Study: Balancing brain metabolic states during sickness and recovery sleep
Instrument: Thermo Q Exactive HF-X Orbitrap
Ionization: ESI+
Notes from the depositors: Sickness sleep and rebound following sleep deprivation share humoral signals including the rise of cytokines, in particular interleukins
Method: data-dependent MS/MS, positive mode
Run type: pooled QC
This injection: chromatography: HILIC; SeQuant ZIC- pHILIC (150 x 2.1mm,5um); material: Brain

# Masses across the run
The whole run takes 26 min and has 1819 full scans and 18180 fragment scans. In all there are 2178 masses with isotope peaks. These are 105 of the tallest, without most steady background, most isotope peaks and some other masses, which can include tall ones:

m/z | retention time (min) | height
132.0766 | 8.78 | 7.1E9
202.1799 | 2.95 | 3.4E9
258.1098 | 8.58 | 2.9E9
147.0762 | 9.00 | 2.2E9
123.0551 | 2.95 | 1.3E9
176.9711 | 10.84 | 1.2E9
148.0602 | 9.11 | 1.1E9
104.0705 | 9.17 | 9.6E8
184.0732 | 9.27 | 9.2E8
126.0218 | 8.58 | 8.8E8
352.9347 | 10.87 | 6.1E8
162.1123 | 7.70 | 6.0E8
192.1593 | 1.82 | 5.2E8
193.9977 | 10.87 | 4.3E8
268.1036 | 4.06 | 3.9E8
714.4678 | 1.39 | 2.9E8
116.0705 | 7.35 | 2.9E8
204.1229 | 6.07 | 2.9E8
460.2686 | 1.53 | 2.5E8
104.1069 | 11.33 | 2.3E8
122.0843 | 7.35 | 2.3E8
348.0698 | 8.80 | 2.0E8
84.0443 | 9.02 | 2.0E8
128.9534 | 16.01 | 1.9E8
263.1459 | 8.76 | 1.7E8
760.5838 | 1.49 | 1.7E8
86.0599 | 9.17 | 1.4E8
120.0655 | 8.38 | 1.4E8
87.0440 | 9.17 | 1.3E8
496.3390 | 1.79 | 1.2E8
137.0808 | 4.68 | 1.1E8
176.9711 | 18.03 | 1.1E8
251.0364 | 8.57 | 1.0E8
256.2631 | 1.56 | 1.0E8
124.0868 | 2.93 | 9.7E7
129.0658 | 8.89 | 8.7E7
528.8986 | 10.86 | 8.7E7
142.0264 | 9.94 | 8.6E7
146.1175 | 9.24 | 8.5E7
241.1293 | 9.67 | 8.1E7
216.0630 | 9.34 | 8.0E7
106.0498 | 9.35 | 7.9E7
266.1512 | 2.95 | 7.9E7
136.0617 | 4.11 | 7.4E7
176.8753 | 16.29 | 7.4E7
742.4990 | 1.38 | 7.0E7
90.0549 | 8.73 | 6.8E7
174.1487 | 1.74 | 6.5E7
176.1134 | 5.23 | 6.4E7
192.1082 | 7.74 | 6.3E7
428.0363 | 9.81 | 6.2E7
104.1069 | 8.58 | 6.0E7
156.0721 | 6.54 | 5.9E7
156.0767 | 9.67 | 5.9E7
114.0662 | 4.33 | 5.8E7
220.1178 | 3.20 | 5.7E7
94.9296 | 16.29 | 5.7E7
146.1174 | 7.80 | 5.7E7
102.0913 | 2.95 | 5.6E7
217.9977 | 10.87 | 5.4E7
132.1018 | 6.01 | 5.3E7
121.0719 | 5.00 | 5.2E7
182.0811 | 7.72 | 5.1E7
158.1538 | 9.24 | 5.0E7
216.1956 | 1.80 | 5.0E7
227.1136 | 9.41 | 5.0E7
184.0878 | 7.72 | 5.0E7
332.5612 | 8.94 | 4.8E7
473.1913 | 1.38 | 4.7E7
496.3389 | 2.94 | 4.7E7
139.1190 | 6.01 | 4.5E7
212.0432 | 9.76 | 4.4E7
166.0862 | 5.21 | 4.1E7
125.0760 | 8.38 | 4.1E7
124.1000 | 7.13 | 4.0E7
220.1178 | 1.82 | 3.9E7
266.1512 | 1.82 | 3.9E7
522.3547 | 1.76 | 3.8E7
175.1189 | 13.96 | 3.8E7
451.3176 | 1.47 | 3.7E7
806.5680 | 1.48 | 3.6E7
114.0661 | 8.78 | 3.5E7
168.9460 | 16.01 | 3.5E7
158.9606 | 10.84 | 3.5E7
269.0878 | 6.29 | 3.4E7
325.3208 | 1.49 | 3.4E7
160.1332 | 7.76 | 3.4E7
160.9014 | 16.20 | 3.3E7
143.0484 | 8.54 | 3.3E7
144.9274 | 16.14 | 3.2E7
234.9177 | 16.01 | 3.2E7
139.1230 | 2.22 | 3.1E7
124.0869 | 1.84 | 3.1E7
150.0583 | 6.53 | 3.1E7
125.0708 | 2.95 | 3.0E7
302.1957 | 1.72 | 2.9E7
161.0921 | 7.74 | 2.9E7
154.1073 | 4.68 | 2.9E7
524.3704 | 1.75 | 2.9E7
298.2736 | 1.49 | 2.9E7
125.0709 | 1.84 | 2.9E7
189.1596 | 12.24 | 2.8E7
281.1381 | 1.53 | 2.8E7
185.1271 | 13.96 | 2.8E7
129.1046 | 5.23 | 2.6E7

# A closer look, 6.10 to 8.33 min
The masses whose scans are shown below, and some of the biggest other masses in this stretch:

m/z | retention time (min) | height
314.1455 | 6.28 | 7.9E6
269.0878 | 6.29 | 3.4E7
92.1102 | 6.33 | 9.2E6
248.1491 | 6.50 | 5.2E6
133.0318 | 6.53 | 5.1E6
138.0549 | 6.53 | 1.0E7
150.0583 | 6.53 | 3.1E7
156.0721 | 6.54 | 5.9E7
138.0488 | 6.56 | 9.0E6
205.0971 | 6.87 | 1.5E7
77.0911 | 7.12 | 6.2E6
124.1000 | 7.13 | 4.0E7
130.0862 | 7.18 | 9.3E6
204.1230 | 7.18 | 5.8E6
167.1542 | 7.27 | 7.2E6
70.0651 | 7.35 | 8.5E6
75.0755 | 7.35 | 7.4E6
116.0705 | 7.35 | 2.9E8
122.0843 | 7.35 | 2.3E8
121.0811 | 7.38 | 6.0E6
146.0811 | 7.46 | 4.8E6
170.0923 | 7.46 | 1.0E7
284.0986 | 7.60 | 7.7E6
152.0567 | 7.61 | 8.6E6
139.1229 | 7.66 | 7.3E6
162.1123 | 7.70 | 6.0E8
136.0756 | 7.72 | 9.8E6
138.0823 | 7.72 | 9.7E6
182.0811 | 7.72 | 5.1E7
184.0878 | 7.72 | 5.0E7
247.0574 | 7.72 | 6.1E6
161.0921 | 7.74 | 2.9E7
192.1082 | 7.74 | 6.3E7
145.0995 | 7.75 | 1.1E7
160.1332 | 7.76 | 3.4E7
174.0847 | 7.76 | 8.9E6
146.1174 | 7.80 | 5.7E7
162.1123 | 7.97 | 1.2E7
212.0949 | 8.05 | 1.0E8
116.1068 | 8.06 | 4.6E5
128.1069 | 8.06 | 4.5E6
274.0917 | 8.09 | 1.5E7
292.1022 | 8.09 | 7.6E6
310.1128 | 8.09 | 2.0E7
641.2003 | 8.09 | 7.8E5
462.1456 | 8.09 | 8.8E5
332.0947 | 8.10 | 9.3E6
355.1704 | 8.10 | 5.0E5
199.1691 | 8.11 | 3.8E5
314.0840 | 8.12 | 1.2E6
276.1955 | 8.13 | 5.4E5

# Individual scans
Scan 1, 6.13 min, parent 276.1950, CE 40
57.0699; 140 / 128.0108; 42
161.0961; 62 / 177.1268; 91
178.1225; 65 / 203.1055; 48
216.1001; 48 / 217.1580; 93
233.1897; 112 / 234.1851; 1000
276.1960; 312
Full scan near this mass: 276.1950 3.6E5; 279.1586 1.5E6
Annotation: Ion formula C17H26NO2+; adduct and structure open. (p = 0.93).
Ranked candidates for C17H25NO2 [M+H]+: CC(C)(C)c1cc(C2CC(=O)N2)cc(C(C)(C)C)c1O (in silico) (10%); 3-(3,5-ditert-butyl-2-hydroxyphenyl)prop-2-enamide, CC(C)(C)c1cc(C=CC(N)=O)c(O)c(C(C)(C)C)c1 (3%); other (87%)
Peak assignments: m/z 276.1960 precursor; m/z 234.1851 C15H24NO+; m/z 233.1897 C16H25O+; m/z 217.1580 C15H21O+; m/z 203.1055 C13H15O2+; m/z 178.1225 C11H16NO+; m/z 177.1268 C12H17O+; m/z 161.0961 C11H13O+; m/z 57.0699 C4H9+

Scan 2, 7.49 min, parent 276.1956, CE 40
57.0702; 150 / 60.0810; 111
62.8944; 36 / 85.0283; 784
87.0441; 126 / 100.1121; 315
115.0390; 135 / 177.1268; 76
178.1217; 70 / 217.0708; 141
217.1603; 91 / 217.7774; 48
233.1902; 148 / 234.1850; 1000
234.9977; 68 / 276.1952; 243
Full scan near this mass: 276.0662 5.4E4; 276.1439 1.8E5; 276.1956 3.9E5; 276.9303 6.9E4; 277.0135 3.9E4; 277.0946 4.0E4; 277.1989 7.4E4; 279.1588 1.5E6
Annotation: Best ion formula, uncertain: C17H26NO2+. (p = 0.65).
Peak assignments: m/z 276.1952 precursor; m/z 234.1850 C15H24NO+; m/z 233.1902 C16H25O+; m/z 178.1217 C11H16NO+; m/z 177.1268 C12H17O+; m/z 100.1121 C6H14N+; m/z 87.0441 C4H7O2+; m/z 85.0283 C4H5O2+; m/z 60.0810 C3H10N+; m/z 57.0702 C4H9+

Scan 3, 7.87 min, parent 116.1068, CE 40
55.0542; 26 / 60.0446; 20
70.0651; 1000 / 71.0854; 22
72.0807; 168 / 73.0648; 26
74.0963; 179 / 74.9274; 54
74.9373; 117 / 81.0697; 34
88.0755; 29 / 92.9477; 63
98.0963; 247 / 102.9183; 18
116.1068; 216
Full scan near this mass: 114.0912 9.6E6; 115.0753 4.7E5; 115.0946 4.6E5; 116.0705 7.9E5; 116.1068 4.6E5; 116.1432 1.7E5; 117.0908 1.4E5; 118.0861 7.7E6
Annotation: Ion formula C6H14NO+; adduct and structure open. (p = 1.00).
Peak assignments: m/z 116.1068 precursor; m/z 98.0963 C6H12N+; m/z 74.0963 C4H12N+; m/z 72.0807 C4H10N+; m/z 70.0651 C4H8N+

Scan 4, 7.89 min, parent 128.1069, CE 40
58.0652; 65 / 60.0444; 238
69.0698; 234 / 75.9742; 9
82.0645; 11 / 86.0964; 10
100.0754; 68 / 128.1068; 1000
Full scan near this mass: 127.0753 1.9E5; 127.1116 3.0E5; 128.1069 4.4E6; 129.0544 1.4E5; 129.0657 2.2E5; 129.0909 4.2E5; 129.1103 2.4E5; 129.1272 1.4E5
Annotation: Ion formula C7H14NO+; adduct and structure open. (p = 1.00).
Peak assignments: m/z 128.1068 precursor; m/z 100.0754 C5H10NO+; m/z 86.0964 C5H12N+; m/z 82.0645 C5H8N+; m/z 69.0698 C5H9+; m/z 60.0444 C2H6NO+; m/z 58.0652 C3H8N+

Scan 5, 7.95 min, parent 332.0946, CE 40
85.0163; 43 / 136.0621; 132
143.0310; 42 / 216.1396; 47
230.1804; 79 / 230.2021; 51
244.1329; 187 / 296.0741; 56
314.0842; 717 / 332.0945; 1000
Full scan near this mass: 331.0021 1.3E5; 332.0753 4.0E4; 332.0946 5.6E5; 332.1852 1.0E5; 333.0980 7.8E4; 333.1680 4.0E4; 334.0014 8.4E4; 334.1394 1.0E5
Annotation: Ion C11H19NNaO9+, likely [M+Na]+ of C11H19NO9; structure open. (p = 0.97). Likely class: Organooxygen compounds.
Peak assignments: m/z 332.0945 precursor; m/z 314.0842 C11H17NNaO8+; m/z 143.0310 C4H8NaO4+

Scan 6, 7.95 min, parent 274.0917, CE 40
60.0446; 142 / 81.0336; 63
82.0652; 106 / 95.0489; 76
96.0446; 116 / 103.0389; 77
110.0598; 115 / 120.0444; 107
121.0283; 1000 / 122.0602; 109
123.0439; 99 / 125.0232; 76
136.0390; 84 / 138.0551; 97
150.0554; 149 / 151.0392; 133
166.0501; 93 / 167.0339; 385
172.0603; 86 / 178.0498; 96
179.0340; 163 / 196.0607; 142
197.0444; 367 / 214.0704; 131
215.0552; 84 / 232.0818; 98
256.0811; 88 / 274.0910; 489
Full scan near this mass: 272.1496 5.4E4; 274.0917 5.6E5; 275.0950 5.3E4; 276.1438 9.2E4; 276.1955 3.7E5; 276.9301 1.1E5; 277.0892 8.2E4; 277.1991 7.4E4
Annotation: Ion formula C11H16NO7+; adduct and structure open. (p = 1.00). Likely class: Organooxygen compounds.
Peak assignments: m/z 274.0910 precursor; m/z 256.0811 C11H14NO6+; m/z 232.0818 C9H14NO6+; m/z 215.0552 C9H11O6+; m/z 214.0704 C9H12NO5+; m/z 197.0444 C9H9O5+; m/z 196.0607 C9H10NO4+; m/z 179.0340 C9H7O4+; m/z 178.0498 C9H8NO3+; m/z 172.0603 C7H10NO4+; m/z 167.0339 C8H7O4+; m/z 166.0501 C8H8NO3+; m/z 151.0392 C8H7O3+; m/z 150.0554 C8H8NO2+; m/z 138.0551 C7H8NO2+; m/z 136.0390 C7H6NO2+; m/z 125.0232 C6H5O3+; m/z 123.0439 C7H7O2+; m/z 122.0602 C7H8NO+; m/z 121.0283 C7H5O2+; m/z 120.0444 C7H6NO+; m/z 110.0598 C6H8NO+; m/z 103.0389 C4H7O3+; m/z 96.0446 C5H6NO+; m/z 95.0489 C6H7O+; m/z 82.0652 C5H8N+; m/z 81.0336 C5H5O+; m/z 60.0446 C2H6NO+

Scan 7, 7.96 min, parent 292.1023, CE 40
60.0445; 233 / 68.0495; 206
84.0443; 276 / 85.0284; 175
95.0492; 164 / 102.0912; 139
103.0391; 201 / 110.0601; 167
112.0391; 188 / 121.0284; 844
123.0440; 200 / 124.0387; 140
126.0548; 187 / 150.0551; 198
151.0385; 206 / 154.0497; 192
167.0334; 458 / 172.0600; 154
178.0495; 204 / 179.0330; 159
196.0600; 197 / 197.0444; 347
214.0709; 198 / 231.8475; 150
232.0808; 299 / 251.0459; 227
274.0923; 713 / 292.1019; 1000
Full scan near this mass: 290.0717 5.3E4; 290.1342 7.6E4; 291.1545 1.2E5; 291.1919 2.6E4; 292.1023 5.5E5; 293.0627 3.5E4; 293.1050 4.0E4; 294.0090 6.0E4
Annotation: Ion formula C11H18NO8+; adduct and structure open. (p = 1.00). Likely class: Organooxygen compounds.
Peak assignments: m/z 292.1019 precursor; m/z 274.0923 C11H16NO7+; m/z 232.0808 C9H14NO6+; m/z 214.0709 C9H12NO5+; m/z 197.0444 C9H9O5+; m/z 196.0600 C9H10NO4+; m/z 179.0330 C9H7O4+; m/z 178.0495 C9H8NO3+; m/z 172.0600 C7H10NO4+; m/z 167.0334 C8H7O4+; m/z 154.0497 C7H8NO3+; m/z 151.0385 C8H7O3+; m/z 150.0551 C8H8NO2+; m/z 126.0548 C6H8NO2+; m/z 124.0387 C6H6NO2+; m/z 123.0440 C7H7O2+; m/z 121.0284 C7H5O2+; m/z 112.0391 C5H6NO2+; m/z 110.0601 C6H8NO+; m/z 103.0391 C4H7O3+; m/z 102.0912 C5H12NO+; m/z 95.0492 C6H7O+; m/z 85.0284 C4H5O2+; m/z 84.0443 C4H6NO+; m/z 68.0495 C4H6N+; m/z 60.0445 C2H6NO+

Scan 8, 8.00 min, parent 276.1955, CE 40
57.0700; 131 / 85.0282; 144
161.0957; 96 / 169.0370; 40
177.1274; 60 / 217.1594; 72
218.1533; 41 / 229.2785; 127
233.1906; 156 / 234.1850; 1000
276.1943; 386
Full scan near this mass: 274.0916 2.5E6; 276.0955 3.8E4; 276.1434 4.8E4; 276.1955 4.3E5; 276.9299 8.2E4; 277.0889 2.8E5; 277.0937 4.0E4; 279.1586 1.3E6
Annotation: Ion formula C17H26NO2+; adduct and structure open. (p = 0.93).
Peak assignments: m/z 276.1943 precursor; m/z 234.1850 C15H24NO+; m/z 233.1906 C16H25O+; m/z 218.1533 C14H20NO+; m/z 217.1594 C15H21O+; m/z 177.1274 C12H17O+; m/z 161.0957 C11H13O+; m/z 85.0282 C4H5O2+; m/z 57.0700 C4H9+

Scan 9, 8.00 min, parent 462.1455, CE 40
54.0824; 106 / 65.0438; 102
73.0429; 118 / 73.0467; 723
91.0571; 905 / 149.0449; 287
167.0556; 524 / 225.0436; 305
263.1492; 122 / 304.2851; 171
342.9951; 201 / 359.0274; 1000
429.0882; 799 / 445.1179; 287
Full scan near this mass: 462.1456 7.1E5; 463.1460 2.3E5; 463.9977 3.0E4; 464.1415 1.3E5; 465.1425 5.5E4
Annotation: Likely siloxane background ion. (p = 0.95)

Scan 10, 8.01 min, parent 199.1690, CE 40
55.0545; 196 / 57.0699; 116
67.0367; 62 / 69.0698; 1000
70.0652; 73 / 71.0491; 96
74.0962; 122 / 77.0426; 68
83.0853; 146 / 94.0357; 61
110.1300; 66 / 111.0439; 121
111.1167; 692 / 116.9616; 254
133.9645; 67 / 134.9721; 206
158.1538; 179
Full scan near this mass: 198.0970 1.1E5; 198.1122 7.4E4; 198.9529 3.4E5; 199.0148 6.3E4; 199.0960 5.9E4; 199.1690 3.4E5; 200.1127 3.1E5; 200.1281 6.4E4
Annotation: Ion formula C12H23O2+; adduct and structure open. Possibly formed in the source. (p = 0.92).
Peak assignments: m/z 111.1167 C8H15+; m/z 83.0853 C6H11+; m/z 71.0491 C4H7O+; m/z 69.0698 C5H9+; m/z 57.0699 C4H9+; m/z 55.0545 C4H7+

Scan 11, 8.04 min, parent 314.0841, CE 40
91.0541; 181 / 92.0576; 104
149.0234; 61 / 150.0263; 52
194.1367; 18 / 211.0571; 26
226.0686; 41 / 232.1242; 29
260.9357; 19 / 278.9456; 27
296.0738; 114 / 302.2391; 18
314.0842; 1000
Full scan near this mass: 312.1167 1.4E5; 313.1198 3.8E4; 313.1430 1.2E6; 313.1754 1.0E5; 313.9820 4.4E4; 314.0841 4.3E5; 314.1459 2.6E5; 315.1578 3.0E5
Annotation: Appears at about the same time as scan 5, whose fragments include this mass, so it may be a piece formed before the scan. Going by this scan only: Best ion formula, uncertain: C11H17NNaO8+. Another ion of the same compound would help confirm this. (p = 0.54).
Peak assignments: m/z 314.0842 precursor; m/z 296.0738 C11H15NNaO7+; m/z 226.0686 C8H13NNaO5+; m/z 211.0571 C8H12NaO5+; m/z 149.0234 C8H5O3+; m/z 91.0541 C7H7+

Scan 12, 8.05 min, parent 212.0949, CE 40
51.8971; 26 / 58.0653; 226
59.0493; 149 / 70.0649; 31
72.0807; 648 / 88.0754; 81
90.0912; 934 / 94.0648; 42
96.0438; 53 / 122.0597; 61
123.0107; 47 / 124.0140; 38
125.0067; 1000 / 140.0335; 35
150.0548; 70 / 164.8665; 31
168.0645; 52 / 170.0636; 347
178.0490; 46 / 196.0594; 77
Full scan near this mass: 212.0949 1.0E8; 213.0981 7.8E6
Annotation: Ion C7H18NO4S+, likely [M+H]+ of C7H17NO4S; structure open. (p = 0.73). Likely class: Organic sulfonic acids and derivatives.
Ranked candidates for C7H17NO4S [M+H]+: C[N+](C)(CCO)CCCS(=O)(=O)[O-] (33%); CCN(CCO)CCCS(=O)(=O)O (in silico) (4%); other (63%)
Peak assignments: m/z 123.0107 C3H7O3S+; m/z 122.0597 C7H8NO+; m/z 96.0438 C5H6NO+; m/z 94.0648 C6H8N+; m/z 90.0912 C4H12NO+; m/z 88.0754 C4H10NO+; m/z 72.0807 C4H10N+; m/z 59.0493 C3H7O+; m/z 58.0653 C3H8N+

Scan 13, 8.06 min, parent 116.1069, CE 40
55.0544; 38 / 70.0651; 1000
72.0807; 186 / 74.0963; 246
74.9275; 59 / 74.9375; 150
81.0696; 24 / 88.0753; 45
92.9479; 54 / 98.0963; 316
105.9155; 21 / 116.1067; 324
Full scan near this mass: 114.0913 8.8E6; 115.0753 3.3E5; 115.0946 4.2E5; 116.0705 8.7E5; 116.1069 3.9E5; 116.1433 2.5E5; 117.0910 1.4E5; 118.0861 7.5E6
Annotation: Ion formula C6H14NO+; adduct and structure open. (p = 1.00).
Peak assignments: m/z 116.1067 precursor; m/z 98.0963 C6H12N+; m/z 88.0753 C4H10NO+; m/z 74.0963 C4H12N+; m/z 72.0807 C4H10N+; m/z 70.0651 C4H8N+

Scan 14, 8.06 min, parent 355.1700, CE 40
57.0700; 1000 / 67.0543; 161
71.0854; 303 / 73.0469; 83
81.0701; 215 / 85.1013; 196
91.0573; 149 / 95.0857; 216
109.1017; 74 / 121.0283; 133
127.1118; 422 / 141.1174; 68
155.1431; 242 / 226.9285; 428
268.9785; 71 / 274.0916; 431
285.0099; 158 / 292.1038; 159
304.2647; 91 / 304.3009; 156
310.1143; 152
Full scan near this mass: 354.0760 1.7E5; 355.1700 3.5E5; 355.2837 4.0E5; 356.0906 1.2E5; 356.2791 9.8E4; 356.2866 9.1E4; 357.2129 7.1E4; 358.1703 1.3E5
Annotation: Fragments with one fitting formula: 155.1431 C10H19O+, 127.1118 C8H15O+, 95.0857 C7H11+, 85.1013 C6H13+, 81.0701 C6H9+, 71.0854 C5H11+, 67.0543 C5H7+, 57.0700 C4H9+. No formula scored well. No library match. The spectrum may be mixed.

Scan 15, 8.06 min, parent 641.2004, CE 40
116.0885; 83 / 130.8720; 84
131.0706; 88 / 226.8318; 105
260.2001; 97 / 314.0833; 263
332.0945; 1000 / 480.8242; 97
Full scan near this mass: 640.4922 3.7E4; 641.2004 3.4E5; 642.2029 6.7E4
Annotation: Elutes with scan 5, and the two masses fit one molecule, C11H19NO9, as [M+Na]+ there and [2M+Na]+ here. [2M+Na]+ of C11H19NO9; best candidate, uncertain: N-acetylneuraminate, CC(=O)NC1C(O)CC(O)(C(=O)O)OC1C(O)C(O)CO. (p = 0.57). Likely class: Organooxygen compounds. Another ion of the same compound would help confirm this.
Peak assignments: m/z 332.0945 C11H19NNaO9+; m/z 314.0833 C11H17NNaO8+; m/z 260.2001 C17H26NO+; m/z 131.0706 C6H11O3+

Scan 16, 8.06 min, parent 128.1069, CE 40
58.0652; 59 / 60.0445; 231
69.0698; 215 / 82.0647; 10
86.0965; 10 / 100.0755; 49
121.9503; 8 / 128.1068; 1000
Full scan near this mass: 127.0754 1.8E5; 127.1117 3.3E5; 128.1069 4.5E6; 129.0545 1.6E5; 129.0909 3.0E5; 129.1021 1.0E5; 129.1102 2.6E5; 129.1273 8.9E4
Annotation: Ion formula C7H14NO+; adduct and structure open. (p = 1.00).
Peak assignments: m/z 128.1068 precursor; m/z 100.0755 C5H10NO+; m/z 86.0965 C5H12N+; m/z 82.0647 C5H8N+; m/z 69.0698 C5H9+; m/z 60.0445 C2H6NO+; m/z 58.0652 C3H8N+

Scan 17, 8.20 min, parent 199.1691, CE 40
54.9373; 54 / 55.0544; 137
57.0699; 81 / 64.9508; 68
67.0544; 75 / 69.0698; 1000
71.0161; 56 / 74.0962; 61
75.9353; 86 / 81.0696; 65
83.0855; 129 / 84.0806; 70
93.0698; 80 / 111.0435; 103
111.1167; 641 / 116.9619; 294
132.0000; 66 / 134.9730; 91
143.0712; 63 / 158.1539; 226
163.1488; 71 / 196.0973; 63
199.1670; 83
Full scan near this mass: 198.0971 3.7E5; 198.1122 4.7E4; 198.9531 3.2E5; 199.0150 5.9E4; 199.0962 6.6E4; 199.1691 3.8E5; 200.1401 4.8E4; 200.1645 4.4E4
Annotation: Best ion formula, uncertain: C12H23O2+. This spectrum alone may not be enough to confirm it. (p = 0.84) The spectrum may be mixed.
Ranked candidates for C12H24O3 [M+H-H2O]+: CC(C)C(=O)OCC(C)(C)C(O)C(C)C (12%); other (88%)
Peak assignments: m/z 199.1670 precursor; m/z 163.1488 C12H19+; m/z 111.1167 C8H15+; m/z 93.0698 C7H9+; m/z 83.0855 C6H11+; m/z 81.0696 C6H9+; m/z 69.0698 C5H9+; m/z 67.0544 C5H7+; m/z 57.0699 C4H9+; m/z 55.0544 C4H7+

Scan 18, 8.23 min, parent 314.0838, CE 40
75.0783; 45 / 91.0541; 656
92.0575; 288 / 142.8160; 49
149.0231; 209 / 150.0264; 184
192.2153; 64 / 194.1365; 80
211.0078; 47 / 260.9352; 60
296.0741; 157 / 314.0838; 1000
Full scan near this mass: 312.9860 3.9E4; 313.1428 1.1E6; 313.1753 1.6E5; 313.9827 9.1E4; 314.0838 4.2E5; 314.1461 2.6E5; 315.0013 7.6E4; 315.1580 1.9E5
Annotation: Comes out with scan 15, whose fragments include this mass, so it may be a piece broken off in the ion source. Without that clue: Mass differences fit H2O to 296.0741. Fragments with one fitting formula: 91.0541 C7H7+. Possible markers: 91.0541 (benzyl or tropylium). No formula scored well. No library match.

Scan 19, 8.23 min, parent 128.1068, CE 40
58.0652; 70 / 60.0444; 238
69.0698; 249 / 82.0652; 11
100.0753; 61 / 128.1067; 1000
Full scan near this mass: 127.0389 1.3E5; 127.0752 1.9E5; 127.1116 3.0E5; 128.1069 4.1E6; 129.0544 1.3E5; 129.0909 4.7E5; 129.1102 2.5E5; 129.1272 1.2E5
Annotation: Ion formula C7H14NO+; adduct and structure open. (p = 1.00).
Peak assignments: m/z 128.1067 precursor; m/z 100.0753 C5H10NO+; m/z 82.0652 C5H8N+; m/z 69.0698 C5H9+; m/z 60.0444 C2H6NO+; m/z 58.0652 C3H8N+

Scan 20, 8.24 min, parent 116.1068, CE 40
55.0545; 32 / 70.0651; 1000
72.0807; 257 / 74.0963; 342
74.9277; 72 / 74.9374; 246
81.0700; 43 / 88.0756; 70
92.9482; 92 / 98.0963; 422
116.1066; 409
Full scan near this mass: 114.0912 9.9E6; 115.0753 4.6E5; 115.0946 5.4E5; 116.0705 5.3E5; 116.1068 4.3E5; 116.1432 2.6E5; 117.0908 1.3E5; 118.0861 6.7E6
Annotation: Ion formula C6H14NO+; adduct and structure open. (p = 1.00).
Peak assignments: m/z 116.1066 precursor; m/z 98.0963 C6H12N+; m/z 88.0756 C4H10NO+; m/z 81.0700 C6H9+; m/z 74.0963 C4H12N+; m/z 72.0807 C4H10N+; m/z 70.0651 C4H8N+

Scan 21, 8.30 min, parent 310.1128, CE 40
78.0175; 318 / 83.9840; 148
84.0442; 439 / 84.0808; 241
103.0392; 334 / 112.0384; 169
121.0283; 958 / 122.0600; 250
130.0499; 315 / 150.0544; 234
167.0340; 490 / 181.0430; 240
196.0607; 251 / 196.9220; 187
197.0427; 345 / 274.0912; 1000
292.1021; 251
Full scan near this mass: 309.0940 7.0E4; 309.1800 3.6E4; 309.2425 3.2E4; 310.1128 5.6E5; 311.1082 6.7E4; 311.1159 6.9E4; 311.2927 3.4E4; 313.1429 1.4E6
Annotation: This mass peaks at the same time as that of scan 15, and the two masses fit one molecule, C11H19NO9, as [2M+Na]+ there and [M+H]+ here. Likely N-acetylneuraminate, CC(=O)NC1C(O)CC(O)(C(=O)O)OC1C(O)C(O)CO (C11H19NO9, [M+H]+). (p = 0.80). Likely class: Organooxygen compounds.
Ranked candidates for C11H19NO9 [M+H]+: N-acetylneuraminate, CC(=O)NC1C(O)CC(O)(C(=O)O)OC1C(O)C(O)CO (80%); Aceneuramic acid, CC(=O)NC(C(O)CC(=O)C(=O)O)C(O)C(O)C(O)CO (7%); other (13%)
Peak assignments: m/z 292.1021 C11H18NO8+; m/z 274.0912 C11H16NO7+; m/z 196.0607 C9H10NO4+; m/z 167.0340 C8H7O4+; m/z 150.0544 C8H8NO2+; m/z 130.0499 C5H8NO3+; m/z 122.0600 C7H8NO+; m/z 121.0283 C7H5O2+; m/z 112.0384 C5H6NO2+; m/z 103.0392 C4H7O3+; m/z 84.0808 C5H10N+; m/z 84.0442 C4H6NO+; m/z 83.9840 C3O3+•; m/z 78.0175 CH4NO3+

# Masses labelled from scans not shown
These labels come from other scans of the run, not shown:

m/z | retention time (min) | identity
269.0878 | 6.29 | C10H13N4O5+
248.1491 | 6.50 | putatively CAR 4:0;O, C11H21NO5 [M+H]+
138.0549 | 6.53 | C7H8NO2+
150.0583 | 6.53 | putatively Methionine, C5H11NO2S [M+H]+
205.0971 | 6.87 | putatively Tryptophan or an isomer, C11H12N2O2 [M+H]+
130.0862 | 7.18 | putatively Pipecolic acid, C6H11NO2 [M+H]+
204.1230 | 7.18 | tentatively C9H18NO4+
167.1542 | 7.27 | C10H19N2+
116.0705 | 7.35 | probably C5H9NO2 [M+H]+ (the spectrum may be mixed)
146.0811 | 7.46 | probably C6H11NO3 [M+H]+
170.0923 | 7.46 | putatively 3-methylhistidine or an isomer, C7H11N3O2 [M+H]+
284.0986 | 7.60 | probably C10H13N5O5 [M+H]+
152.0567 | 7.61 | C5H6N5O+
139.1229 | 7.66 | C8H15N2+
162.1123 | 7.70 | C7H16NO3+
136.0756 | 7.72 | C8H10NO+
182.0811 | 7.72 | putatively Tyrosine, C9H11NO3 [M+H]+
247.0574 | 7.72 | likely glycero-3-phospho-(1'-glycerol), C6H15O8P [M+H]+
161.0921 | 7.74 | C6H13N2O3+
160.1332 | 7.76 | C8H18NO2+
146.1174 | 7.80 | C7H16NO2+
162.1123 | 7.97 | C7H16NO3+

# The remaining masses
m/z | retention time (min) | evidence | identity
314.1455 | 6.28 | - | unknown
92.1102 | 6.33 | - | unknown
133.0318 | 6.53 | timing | probably [M+H-NH3]+ of the molecule that gives 150.0583 (putatively Methionine)
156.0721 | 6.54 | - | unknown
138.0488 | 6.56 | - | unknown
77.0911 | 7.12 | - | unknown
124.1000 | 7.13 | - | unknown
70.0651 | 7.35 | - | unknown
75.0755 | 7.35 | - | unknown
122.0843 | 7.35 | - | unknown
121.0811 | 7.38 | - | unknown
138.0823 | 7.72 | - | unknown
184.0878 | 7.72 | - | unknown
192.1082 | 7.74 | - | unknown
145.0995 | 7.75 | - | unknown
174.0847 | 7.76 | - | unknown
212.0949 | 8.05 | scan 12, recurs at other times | probably C7H17NO4S [M+H]+ (perhaps background, or a peak's tail)
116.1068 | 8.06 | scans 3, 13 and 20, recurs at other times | C6H14NO+ (perhaps background, or a peak's tail)
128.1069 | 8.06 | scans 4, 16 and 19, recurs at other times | C7H14NO+ (perhaps background, or a peak's tail)
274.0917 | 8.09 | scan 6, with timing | probably [M+H-2H2O]+ of the molecule that gives 310.1128 (likely N-acetylneuraminate)
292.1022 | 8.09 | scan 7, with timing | probably [M+H-H2O]+ of the molecule that gives 310.1128 (likely N-acetylneuraminate)
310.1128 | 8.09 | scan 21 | likely N-acetylneuraminate, C11H19NO9 [M+H]+
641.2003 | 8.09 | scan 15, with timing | probably [2M+Na]+ of the molecule that gives 310.1128 (likely N-acetylneuraminate)
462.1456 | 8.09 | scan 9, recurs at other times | probably a siloxane background ion (perhaps background, or a peak's tail)
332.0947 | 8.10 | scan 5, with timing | probably [M+Na]+ of the molecule that gives 310.1128 (likely N-acetylneuraminate)
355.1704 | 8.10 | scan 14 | unknown
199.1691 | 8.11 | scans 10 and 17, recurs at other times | probably C12H23O2+ (perhaps background, or a peak's tail)
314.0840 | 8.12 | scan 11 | tentatively C11H17NNaO8+
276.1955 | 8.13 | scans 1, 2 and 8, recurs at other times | C17H26NO2+ (perhaps background, or a peak's tail)

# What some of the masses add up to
- At 6.53 min, 2 masses probably come from one molecule, putatively Methionine (C5H11NO2S): 150.0583 [M+H]+ and 133.0318 [M+H-NH3]+.
- At 8.09 min, 5 masses probably come from one molecule, likely N-acetylneuraminate (C11H19NO9): 310.1128 [M+H]+, 332.0947 [M+Na]+, 292.1022 [M+H-H2O]+, 274.0917 [M+H-2H2O]+ and 641.2003 [2M+Na]+.